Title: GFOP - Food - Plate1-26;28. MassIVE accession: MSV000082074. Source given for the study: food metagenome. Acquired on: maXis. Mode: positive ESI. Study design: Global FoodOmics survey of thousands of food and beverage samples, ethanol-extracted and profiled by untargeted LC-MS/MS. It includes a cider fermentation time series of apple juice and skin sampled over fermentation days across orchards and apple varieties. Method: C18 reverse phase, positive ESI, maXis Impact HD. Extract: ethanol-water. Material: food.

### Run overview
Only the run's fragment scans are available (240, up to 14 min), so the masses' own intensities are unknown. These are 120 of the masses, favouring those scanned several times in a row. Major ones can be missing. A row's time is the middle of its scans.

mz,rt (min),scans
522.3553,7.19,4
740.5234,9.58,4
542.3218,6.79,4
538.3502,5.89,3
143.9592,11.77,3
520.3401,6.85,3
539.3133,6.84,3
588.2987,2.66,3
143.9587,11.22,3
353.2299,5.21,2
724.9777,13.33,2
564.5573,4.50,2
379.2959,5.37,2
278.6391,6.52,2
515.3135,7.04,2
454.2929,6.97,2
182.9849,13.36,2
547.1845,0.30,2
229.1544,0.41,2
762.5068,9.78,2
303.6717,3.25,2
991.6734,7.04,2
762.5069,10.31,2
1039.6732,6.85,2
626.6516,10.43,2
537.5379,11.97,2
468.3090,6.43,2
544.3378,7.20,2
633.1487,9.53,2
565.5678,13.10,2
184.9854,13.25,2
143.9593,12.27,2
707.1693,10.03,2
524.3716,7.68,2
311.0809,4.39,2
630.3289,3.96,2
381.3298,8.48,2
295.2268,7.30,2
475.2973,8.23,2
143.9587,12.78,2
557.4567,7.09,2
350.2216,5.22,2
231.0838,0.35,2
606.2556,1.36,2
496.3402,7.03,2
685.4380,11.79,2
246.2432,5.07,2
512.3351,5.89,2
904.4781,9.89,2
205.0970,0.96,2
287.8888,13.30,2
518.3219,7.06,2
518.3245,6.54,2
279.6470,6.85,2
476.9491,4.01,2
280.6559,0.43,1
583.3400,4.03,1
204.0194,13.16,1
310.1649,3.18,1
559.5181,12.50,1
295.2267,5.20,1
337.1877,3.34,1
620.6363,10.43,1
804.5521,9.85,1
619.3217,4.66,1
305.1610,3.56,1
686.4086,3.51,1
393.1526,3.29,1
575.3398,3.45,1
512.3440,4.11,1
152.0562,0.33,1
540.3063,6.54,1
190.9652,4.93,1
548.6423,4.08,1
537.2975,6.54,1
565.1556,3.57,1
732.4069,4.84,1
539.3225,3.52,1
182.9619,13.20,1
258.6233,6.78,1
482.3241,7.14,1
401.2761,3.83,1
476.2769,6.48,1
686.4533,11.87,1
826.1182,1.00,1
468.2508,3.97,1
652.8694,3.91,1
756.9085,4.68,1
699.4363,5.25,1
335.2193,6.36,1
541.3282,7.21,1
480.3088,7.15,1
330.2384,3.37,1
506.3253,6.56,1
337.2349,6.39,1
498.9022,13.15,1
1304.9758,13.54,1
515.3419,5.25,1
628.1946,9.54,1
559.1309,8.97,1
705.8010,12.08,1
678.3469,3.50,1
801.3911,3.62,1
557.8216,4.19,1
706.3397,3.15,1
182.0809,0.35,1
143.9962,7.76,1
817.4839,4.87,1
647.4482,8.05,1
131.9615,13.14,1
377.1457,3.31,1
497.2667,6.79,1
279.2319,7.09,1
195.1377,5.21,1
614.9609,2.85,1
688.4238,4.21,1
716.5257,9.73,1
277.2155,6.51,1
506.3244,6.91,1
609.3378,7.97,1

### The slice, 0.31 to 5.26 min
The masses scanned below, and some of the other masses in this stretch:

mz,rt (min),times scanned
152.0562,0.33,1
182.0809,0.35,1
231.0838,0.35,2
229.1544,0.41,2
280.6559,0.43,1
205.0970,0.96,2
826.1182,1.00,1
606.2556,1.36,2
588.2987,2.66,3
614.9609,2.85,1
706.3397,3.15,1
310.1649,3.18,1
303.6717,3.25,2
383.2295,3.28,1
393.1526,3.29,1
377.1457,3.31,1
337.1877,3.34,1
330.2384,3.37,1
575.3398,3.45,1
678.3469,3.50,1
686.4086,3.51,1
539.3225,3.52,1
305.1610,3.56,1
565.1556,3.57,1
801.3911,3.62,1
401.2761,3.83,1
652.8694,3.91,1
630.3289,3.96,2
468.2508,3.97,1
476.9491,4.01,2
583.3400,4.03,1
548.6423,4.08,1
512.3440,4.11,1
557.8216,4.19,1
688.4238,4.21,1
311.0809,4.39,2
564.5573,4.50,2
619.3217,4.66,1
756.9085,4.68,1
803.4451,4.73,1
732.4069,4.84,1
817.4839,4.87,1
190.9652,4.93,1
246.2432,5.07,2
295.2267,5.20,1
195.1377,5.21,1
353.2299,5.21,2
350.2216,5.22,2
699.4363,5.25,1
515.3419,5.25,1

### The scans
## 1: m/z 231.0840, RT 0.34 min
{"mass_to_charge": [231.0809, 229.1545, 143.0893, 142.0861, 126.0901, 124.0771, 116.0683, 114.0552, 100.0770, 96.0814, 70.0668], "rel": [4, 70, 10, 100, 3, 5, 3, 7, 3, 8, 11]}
Small ions: 114.0552 C5H8NO2+. Formula: undetermined. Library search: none.

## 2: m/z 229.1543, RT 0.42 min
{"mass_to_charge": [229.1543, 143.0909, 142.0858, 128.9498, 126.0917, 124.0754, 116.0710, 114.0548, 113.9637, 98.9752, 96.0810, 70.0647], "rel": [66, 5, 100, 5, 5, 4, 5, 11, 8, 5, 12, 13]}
[M]+ of C11H21N2O3; best candidate, uncertain: Tmap, CC(C(=O)N1CCCC1C(=O)[O-])[N+](C)(C)C.
Structure candidates, most likely first: Tmap, CC(C(=O)N1CCCC1C(=O)[O-])[N+](C)(C)C as [M]+ (0.67); C[N+](C)(C)CCC(=O)N1CCCC1C(=O)O as [M]+ (in silico) (0.03); not listed (0.30)
Fragment ions: 229.1543 C11H21N2O3+ (precursor); 142.0858 C7H12NO2+ loss of C4H9NO; 126.0917 C7H12NO+; 124.0754 C7H10NO+; 116.0710 C5H10NO2+; 114.0548 C5H8NO2+; 96.0810 C6H10N+; 70.0647 C4H8N+

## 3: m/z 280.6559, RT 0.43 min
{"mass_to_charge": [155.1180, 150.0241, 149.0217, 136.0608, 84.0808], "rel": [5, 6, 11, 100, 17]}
Formula: undetermined. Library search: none.

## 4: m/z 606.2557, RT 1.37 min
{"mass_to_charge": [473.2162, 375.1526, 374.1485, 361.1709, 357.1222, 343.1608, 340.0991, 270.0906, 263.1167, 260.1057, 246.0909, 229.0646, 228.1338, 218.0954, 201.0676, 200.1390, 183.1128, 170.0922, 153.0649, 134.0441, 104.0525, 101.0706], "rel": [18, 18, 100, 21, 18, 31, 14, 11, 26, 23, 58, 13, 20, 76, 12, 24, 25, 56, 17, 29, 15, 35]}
Small ions: 170.0922 C7H12N3O2+, 101.0706 C4H9N2O+. Tentative formulas, best first: C31H36N5O8+, score 0.34. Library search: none.

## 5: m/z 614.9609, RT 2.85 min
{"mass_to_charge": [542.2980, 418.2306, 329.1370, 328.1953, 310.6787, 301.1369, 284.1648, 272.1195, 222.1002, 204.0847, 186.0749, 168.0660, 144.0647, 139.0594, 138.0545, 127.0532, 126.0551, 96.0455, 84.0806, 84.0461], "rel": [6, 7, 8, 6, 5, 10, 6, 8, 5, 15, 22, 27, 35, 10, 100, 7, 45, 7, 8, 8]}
Small ions: 144.0647 C6H10NO3+, 138.0545 C7H8NO2+, 126.0551 C6H8NO2+, 84.0806 C5H10N+. Formula: undetermined. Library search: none.

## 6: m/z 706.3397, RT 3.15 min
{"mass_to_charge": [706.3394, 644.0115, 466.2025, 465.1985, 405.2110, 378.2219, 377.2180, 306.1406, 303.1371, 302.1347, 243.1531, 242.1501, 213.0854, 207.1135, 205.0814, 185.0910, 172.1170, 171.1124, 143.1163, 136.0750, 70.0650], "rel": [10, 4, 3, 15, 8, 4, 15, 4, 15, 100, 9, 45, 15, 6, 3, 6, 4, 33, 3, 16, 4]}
Small ions: 171.1124 C8H15N2O2+, 136.0750 C8H10NO+. Commonly read as 136.0750 (tyrosine immonium), though other structures fit. Formula: undetermined. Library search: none.

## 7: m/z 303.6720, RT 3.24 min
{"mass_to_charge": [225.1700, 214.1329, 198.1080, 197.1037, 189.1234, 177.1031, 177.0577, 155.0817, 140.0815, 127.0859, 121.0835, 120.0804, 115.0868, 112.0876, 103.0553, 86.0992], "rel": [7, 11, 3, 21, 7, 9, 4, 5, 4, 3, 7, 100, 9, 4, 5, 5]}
Formula: undetermined. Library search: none.

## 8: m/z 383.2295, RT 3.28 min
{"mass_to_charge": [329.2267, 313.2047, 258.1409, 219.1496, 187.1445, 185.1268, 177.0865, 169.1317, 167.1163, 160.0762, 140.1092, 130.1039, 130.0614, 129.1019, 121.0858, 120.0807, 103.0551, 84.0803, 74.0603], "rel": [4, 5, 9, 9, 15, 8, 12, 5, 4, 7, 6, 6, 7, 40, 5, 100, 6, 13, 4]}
Best ion formula, uncertain: C18H31N4O5+. Another ion of the same compound would help confirm this.
Fragment ions: 219.1496 C13H19N2O+; 187.1445 C9H19N2O2+; 177.0865 C6H13N2O4+; 160.0762 C10H10NO+; 130.0614 C4H8N3O2+; 129.1019 C6H13N2O+; 120.0807 C8H10N+; 84.0803 C5H10N+; 74.0603 C3H8NO+

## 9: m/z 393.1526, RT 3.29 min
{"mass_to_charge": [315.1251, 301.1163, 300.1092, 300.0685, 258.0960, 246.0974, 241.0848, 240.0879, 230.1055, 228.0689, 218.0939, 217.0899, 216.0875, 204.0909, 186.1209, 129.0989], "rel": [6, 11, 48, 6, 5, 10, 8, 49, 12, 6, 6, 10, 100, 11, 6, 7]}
[M+H]+ of C16H20N6O6; best candidate, uncertain: COC(=O)NC(C(=O)OC)C(O)Cc1c(C)nc2n(C)c3nc[nH]c3c(=O)n12. Class: Carboxylic acids and derivatives.
Structure candidates for C16H20N6O6 [M+H]+, most likely first: COC(=O)NC(C(=O)OC)C(O)Cc1c(C)nc2n(C)c3nc[nH]c3c(=O)n12 (0.64); COC(=O)NC(CC(O)c1c(C)nc2n(C)c3nc[nH]c3c(=O)n12)C(=O)OC (in silico) (0.03); not listed (0.33)
Fragment ions: 301.1163 C14H15N5O3+•; 300.1092 C14H14N5O3+ loss of C2H7NO3; 258.0960 C11H16NO6+; 240.0879 C12H10N5O+; 230.1055 C13H14N2O2+•; 216.0875 C10H10N5O+

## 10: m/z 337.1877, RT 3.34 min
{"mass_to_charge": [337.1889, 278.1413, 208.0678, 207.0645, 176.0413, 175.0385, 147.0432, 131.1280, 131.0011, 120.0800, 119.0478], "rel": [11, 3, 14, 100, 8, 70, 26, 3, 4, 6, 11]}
[M+H]+ of C16H24N4O4; best candidate, uncertain: Sinapoylagmatine, COc1cc(C=CC(=O)NCCCCN=C(N)N)cc(OC)c1O.
Structure candidates for C16H24N4O4 [M+H]+, most likely first: Sinapoylagmatine, COc1cc(C=CC(=O)NCCCCN=C(N)N)cc(OC)c1O (0.54); not listed (0.46)
Fragment ions: 337.1889 C16H25N4O4+ (precursor); 207.0645 C11H11O4+; 175.0385 C10H7O3+; 147.0432 C9H7O2+; 120.0800 C8H10N+; 119.0478 C6H5N3+•

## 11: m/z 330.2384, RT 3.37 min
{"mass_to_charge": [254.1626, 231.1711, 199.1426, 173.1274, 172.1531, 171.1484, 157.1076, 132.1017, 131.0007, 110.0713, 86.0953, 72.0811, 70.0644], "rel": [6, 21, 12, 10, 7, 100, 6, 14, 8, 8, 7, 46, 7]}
Ion C16H32N3O4+, likely [M+H]+ of C16H31N3O4; structure open.
Structure candidates for C16H31N3O4 [M+H]+, most likely first: Val-Val-Leu, CC(C)CC(NC(=O)C(NC(=O)C(N)C(C)C)C(C)C)C(=O)O (0.29); Val-Val-Ile, CCC(C)C(NC(=O)C(NC(=O)C(N)C(C)C)C(C)C)C(=O)O (0.18); not listed (0.53)
Fragment ions: 173.1274 C8H17N2O2+; 171.1484 C9H19N2O+; 132.1017 C6H14NO2+; 110.0713 C5H8N3+; 86.0953 C5H12N+; 72.0811 C4H10N+; 70.0644 C4H8N+

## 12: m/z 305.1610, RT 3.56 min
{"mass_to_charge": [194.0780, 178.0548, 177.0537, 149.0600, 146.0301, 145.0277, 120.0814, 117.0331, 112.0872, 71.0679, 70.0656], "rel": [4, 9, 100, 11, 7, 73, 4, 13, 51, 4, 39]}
Ion C15H21N4O3+, likely [M+H]+ of C15H20N4O3; structure open.
Structure candidates for C15H20N4O3 [M+H]+, most likely first: COc1cc(C=CC(=O)NC2CCCN2C(=N)N)ccc1O (in silico) (0.17); COc1ccc(C=CC(=O)NC2CCCN2C(=N)N)cc1O (0.06); not listed (0.77)
Fragment ions: 177.0537 C10H9O3+; 149.0600 C9H9O2+; 145.0277 C9H5O2+; 120.0814 C8H10N+; 117.0331 C8H5O+; 112.0872 C5H10N3+; 70.0656 C4H8N+

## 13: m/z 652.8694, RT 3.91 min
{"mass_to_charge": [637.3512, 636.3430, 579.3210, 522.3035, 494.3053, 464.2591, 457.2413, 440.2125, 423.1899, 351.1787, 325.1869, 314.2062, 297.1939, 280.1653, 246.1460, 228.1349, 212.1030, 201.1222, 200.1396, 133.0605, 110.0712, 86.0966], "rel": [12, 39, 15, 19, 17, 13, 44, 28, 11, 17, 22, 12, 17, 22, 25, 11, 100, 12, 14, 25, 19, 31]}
Small ions: 110.0712 C5H8N3+, 86.0966 C5H12N+. Commonly read as 110.0712 (histidine immonium), 86.0966 (leucine or isoleucine immonium), though other structures fit. Formula: undetermined. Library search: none.

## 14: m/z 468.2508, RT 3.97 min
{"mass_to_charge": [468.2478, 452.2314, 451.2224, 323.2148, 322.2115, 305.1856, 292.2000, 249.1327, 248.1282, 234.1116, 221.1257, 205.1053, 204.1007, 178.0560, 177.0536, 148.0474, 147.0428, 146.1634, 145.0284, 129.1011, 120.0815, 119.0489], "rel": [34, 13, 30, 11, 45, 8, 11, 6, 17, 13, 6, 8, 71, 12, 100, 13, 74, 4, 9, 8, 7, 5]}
Tentatively COc1cc(C=CC(=O)NCCCCN(CCCN)C(=O)C=Cc2ccc(O)cc2)ccc1O or a related isomer (C26H33N3O5, [M+H]+).
Structure candidates for C26H33N3O5 [M+H]+, most likely first: COc1cc(C=CC(=O)NCCCCN(CCCN)C(=O)C=Cc2ccc(O)cc2)ccc1O (0.12); COc1cc(C=CC(=O)NCCCCNCCCNC(=O)C=Cc2ccc(O)cc2)ccc1O (0.11); COc1cc(C=CC(=O)N(CCCCN)CCCNC(=O)C=Cc2ccc(O)cc2)ccc1O (0.10); COc1cc(C=CC(=O)NCCCNCCCCNC(=O)C=Cc2ccc(O)cc2)ccc1O (0.05); not listed (0.62)
Fragment ions: 468.2478 C26H34N3O5+ (precursor); 451.2224 C26H31N2O5+ loss of NH3; 322.2115 C17H28N3O3+; 305.1856 C17H25N2O3+; 248.1282 C14H18NO3+; 234.1116 C13H16NO3+; 204.1007 C12H14NO2+; 177.0536 C10H9O3+; 147.0428 C7H5N3O+•; 145.0284 C9H5O2+; 129.1011 C6H13N2O+; 120.0815 C8H10N+; 119.0489 C8H7O+

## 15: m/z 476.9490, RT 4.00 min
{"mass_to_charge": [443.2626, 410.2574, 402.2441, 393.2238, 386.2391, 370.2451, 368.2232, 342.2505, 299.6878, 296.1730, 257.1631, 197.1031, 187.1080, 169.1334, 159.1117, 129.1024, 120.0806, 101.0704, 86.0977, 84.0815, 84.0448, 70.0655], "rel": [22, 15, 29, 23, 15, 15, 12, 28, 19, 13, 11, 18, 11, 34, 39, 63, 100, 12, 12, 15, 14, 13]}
Small ions: 169.1334 C9H17N2O+, 129.1024 C6H13N2O+, 120.0806 C8H10N+, 101.0704 C4H9N2O+, 84.0448 C4H6NO+, 70.0655 C4H8N+. Commonly read as 120.0806 (phenylalanine immonium), though other structures fit. Formula: undetermined. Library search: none.

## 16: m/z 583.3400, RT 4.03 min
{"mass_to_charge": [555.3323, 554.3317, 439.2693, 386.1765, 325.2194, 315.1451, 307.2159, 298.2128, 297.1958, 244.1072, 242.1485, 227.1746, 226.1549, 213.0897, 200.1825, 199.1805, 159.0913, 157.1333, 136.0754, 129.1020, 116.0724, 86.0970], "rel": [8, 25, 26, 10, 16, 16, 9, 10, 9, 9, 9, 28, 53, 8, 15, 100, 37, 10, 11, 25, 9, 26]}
Small ions: 159.0913 C10H11N2+, 157.1333 C8H17N2O+, 136.0754 C8H10NO+, 129.1020 C6H13N2O+. Commonly read as 159.0913 (tryptophan immonium), though other structures fit. Formula: undetermined. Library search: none.

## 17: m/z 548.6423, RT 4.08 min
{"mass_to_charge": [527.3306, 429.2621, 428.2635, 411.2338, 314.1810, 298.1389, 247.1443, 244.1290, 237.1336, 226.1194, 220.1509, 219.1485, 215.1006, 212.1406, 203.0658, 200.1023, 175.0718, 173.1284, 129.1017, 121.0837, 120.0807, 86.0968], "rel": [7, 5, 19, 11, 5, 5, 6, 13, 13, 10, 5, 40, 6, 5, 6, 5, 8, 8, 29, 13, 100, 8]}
Small ions: 173.1284 C8H17N2O2+, 129.1017 C6H13N2O+, 120.0807 C8H10N+, 86.0968 C5H12N+. Commonly read as 120.0807 (phenylalanine immonium), though other structures fit. Formula: undetermined. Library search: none.

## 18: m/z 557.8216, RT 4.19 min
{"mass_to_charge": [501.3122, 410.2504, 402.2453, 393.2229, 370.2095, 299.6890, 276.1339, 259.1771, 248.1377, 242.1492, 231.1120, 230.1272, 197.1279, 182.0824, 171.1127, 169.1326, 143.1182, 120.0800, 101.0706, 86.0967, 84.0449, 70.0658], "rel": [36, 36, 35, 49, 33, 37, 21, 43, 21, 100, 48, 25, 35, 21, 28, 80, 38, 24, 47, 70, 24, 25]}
Small ions: 171.1127 C8H15N2O2+, 143.1182 C7H15N2O+, 120.0800 C8H10N+, 101.0706 C4H9N2O+, 86.0967 C5H12N+. Commonly read as 120.0800 (phenylalanine immonium), 86.0967 (leucine or isoleucine immonium), though other structures fit. Formula: undetermined. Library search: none.

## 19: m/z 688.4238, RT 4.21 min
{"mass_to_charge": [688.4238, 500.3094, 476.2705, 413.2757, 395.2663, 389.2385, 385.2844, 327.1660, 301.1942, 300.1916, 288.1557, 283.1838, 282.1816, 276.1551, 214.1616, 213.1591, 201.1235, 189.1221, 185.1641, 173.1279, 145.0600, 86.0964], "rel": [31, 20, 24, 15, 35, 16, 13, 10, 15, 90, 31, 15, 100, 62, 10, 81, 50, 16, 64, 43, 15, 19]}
Small ions: 173.1279 C8H17N2O2+, 145.0600 C5H9N2O3+, 86.0964 C5H12N+. Commonly read as 86.0964 (leucine or isoleucine immonium), though other structures fit. Formula: undetermined. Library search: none.

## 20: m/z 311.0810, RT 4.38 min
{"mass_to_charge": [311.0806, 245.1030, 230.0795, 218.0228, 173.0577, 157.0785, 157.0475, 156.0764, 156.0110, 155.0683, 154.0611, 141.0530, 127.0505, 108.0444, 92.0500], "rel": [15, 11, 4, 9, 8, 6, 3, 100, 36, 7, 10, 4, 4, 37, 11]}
Likely Sulfadimethoxine, COc1cc(NS(=O)(=O)c2ccc(N)cc2)nc(OC)n1 (C12H14N4O4S, [M+H]+). Class: Benzene and substituted derivatives.
Structure candidates for C12H14N4O4S [M+H]+, most likely first: Sulfadimethoxine, COc1cc(NS(=O)(=O)c2ccc(N)cc2)nc(OC)n1 (0.79); sulphamoprine, COc1cc(OC)nc(NS(=O)(=O)c2ccc(N)cc2)n1 (0.09); Sulfadoxine, COc1ncnc(NS(=O)(=O)c2ccc(N)cc2)c1OC (0.05); not listed (0.07)
Fragment ions: 311.0806 C12H15N4O4S+ (precursor); 245.1030 C12H13N4O2+ loss of H2O2S; 218.0228 C6H8N3O4S+ loss of C6H7N; 156.0764 C6H10N3O2+; 156.0110 C6H6NO2S+; 154.0611 C6H8N3O2+; 127.0505 C5H7N2O2+; 108.0444 C6H6NO+; 92.0500 C6H6N+

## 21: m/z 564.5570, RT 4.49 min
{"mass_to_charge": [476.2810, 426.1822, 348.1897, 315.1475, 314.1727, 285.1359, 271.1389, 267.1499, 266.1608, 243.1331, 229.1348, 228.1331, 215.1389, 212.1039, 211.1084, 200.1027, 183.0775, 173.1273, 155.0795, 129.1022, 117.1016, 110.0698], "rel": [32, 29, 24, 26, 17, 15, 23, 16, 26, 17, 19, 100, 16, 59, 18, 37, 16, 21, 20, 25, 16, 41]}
Small ions: 129.1022 C6H13N2O+, 117.1016 C5H13N2O+. Formula: undetermined. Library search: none.

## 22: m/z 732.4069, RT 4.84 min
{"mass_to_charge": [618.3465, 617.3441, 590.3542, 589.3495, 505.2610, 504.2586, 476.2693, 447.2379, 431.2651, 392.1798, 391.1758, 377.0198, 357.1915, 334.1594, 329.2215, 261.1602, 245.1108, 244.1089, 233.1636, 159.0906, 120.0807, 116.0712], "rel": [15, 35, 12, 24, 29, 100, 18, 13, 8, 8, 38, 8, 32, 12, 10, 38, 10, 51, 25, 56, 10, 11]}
Best ion formula, uncertain: C39H54N7O7+.
Structure candidates for C39H53N7O7 [M+H]+, most likely first: CCC(C)C(NC(=O)C(CC(C)C)NC(=O)C(Cc1c[nH]c2ccccc12)NC(=O)CNC(=O)C(N)Cc1ccccc1)C(=O)N1CCCC1C(=O)O (in silico) (0.12); not listed (0.88)
Fragment ions: 504.2586 C28H34N5O4+; 476.2693 C32H34N3O+; 431.2651 C23H35N4O4+; 357.1915 C19H25N4O3+; 329.2215 C20H29N2O2+; 261.1602 C15H21N2O2+; 244.1089 C15H16O3+•; 233.1636 C14H21N2O+; 159.0906 C10H11N2+; 120.0807 C8H10N+; 116.0712 C5H10NO2+

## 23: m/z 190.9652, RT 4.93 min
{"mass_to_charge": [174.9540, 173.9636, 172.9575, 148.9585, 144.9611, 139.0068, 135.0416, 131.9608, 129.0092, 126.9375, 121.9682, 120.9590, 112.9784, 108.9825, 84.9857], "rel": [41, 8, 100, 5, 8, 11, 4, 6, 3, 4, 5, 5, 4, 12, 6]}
Ion C7H5Cl2O2+, likely [M+H]+ of C7H4Cl2O2; structure open.

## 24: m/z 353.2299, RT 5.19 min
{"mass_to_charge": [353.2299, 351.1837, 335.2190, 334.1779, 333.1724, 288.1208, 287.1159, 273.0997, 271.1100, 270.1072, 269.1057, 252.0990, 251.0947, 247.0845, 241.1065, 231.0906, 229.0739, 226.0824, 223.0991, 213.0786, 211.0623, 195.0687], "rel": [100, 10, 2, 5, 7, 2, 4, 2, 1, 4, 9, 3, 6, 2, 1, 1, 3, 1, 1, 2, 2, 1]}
Best ion formula, uncertain: C18H34NaO5+.

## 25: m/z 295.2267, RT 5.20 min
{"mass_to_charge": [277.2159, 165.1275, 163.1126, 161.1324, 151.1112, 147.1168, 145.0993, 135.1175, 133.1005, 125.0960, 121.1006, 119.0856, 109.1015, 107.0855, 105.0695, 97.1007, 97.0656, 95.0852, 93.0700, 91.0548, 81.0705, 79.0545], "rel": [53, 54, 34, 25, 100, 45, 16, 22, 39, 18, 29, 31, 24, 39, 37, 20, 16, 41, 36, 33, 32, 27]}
Tentatively the lipid FA 18:3;O (C18H30O3, [M+H]+). A better scan would help confirm this.
Fragment ions: 277.2159 C18H29O2+ loss of H2O; 165.1275 C11H17O+; 161.1324 C12H17+; 151.1112 C10H15O+; 147.1168 C11H15+; 135.1175 C10H15+; 133.1005 C10H13+; 125.0960 C8H13O+; 121.1006 C9H13+; 119.0856 C9H11+; 109.1015 C8H13+; 107.0855 C8H11+; 105.0695 C8H9+; 97.1007 C7H13+; 95.0852 C7H11+; 93.0700 C7H9+; 91.0548 C7H7+; 81.0705 C6H9+; 79.0545 C6H7+

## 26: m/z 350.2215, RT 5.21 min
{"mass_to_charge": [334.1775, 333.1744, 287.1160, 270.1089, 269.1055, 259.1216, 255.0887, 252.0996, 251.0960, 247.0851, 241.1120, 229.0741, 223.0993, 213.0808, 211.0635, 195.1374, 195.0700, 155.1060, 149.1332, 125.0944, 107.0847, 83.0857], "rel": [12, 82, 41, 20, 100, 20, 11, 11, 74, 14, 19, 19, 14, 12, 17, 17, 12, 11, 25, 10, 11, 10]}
Small ions: 155.1060 C9H15O2+, 83.0857 C6H11+. Formula: undetermined. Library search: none.

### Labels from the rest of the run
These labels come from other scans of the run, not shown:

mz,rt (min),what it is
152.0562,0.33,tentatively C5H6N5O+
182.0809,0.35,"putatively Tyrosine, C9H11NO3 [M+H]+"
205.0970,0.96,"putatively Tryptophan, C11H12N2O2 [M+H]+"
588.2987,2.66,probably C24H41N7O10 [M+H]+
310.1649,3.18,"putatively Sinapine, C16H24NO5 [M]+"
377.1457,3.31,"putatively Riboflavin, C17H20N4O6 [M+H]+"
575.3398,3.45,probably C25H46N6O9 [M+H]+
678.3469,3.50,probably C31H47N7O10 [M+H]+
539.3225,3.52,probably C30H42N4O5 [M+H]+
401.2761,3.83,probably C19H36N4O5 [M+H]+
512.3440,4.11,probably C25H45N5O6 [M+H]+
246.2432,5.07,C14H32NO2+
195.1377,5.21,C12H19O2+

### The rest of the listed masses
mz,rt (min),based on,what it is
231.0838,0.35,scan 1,unlabelled
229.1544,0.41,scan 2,"tentatively Tmap, C11H21N2O3 [M]+"
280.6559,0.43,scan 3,unlabelled
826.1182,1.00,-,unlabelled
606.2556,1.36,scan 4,unlabelled
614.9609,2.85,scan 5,unlabelled
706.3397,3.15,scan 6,unlabelled
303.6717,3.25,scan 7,unlabelled
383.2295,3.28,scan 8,tentatively C18H31N4O5+
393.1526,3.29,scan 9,"tentatively COC(=O)NC(C(=O)OC)C(O)Cc1c(C)nc2n(C)c3nc[nH]c3c(=O)n12, C16H20N6O6 [M+H]+"
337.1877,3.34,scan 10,"tentatively Sinapoylagmatine, C16H24N4O4 [M+H]+"
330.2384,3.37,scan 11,probably C16H31N3O4 [M+H]+
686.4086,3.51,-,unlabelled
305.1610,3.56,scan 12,probably C15H20N4O3 [M+H]+
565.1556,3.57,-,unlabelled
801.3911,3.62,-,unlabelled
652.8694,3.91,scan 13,unlabelled
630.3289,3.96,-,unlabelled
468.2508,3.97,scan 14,"tentatively COc1cc(C=CC(=O)NCCCCN(CCCN)C(=O)C=Cc2ccc(O)cc2)ccc1O or an isomer, C26H33N3O5 [M+H]+"
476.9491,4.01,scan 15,unlabelled
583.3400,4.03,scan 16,unlabelled
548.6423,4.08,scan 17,unlabelled
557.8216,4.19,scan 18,unlabelled
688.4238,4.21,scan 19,unlabelled
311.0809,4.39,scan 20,"likely Sulfadimethoxine, C12H14N4O4S [M+H]+, often an added standard"
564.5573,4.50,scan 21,unlabelled
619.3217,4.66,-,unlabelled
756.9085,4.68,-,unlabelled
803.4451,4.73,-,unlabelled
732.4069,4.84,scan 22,tentatively C39H54N7O7+
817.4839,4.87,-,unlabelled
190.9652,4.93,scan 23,probably C7H4Cl2O2 [M+H]+
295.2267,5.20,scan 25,"tentatively FA 18:3;O, C18H30O3 [M+H]+"
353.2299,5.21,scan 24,tentatively C18H34NaO5+
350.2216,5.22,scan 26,unlabelled
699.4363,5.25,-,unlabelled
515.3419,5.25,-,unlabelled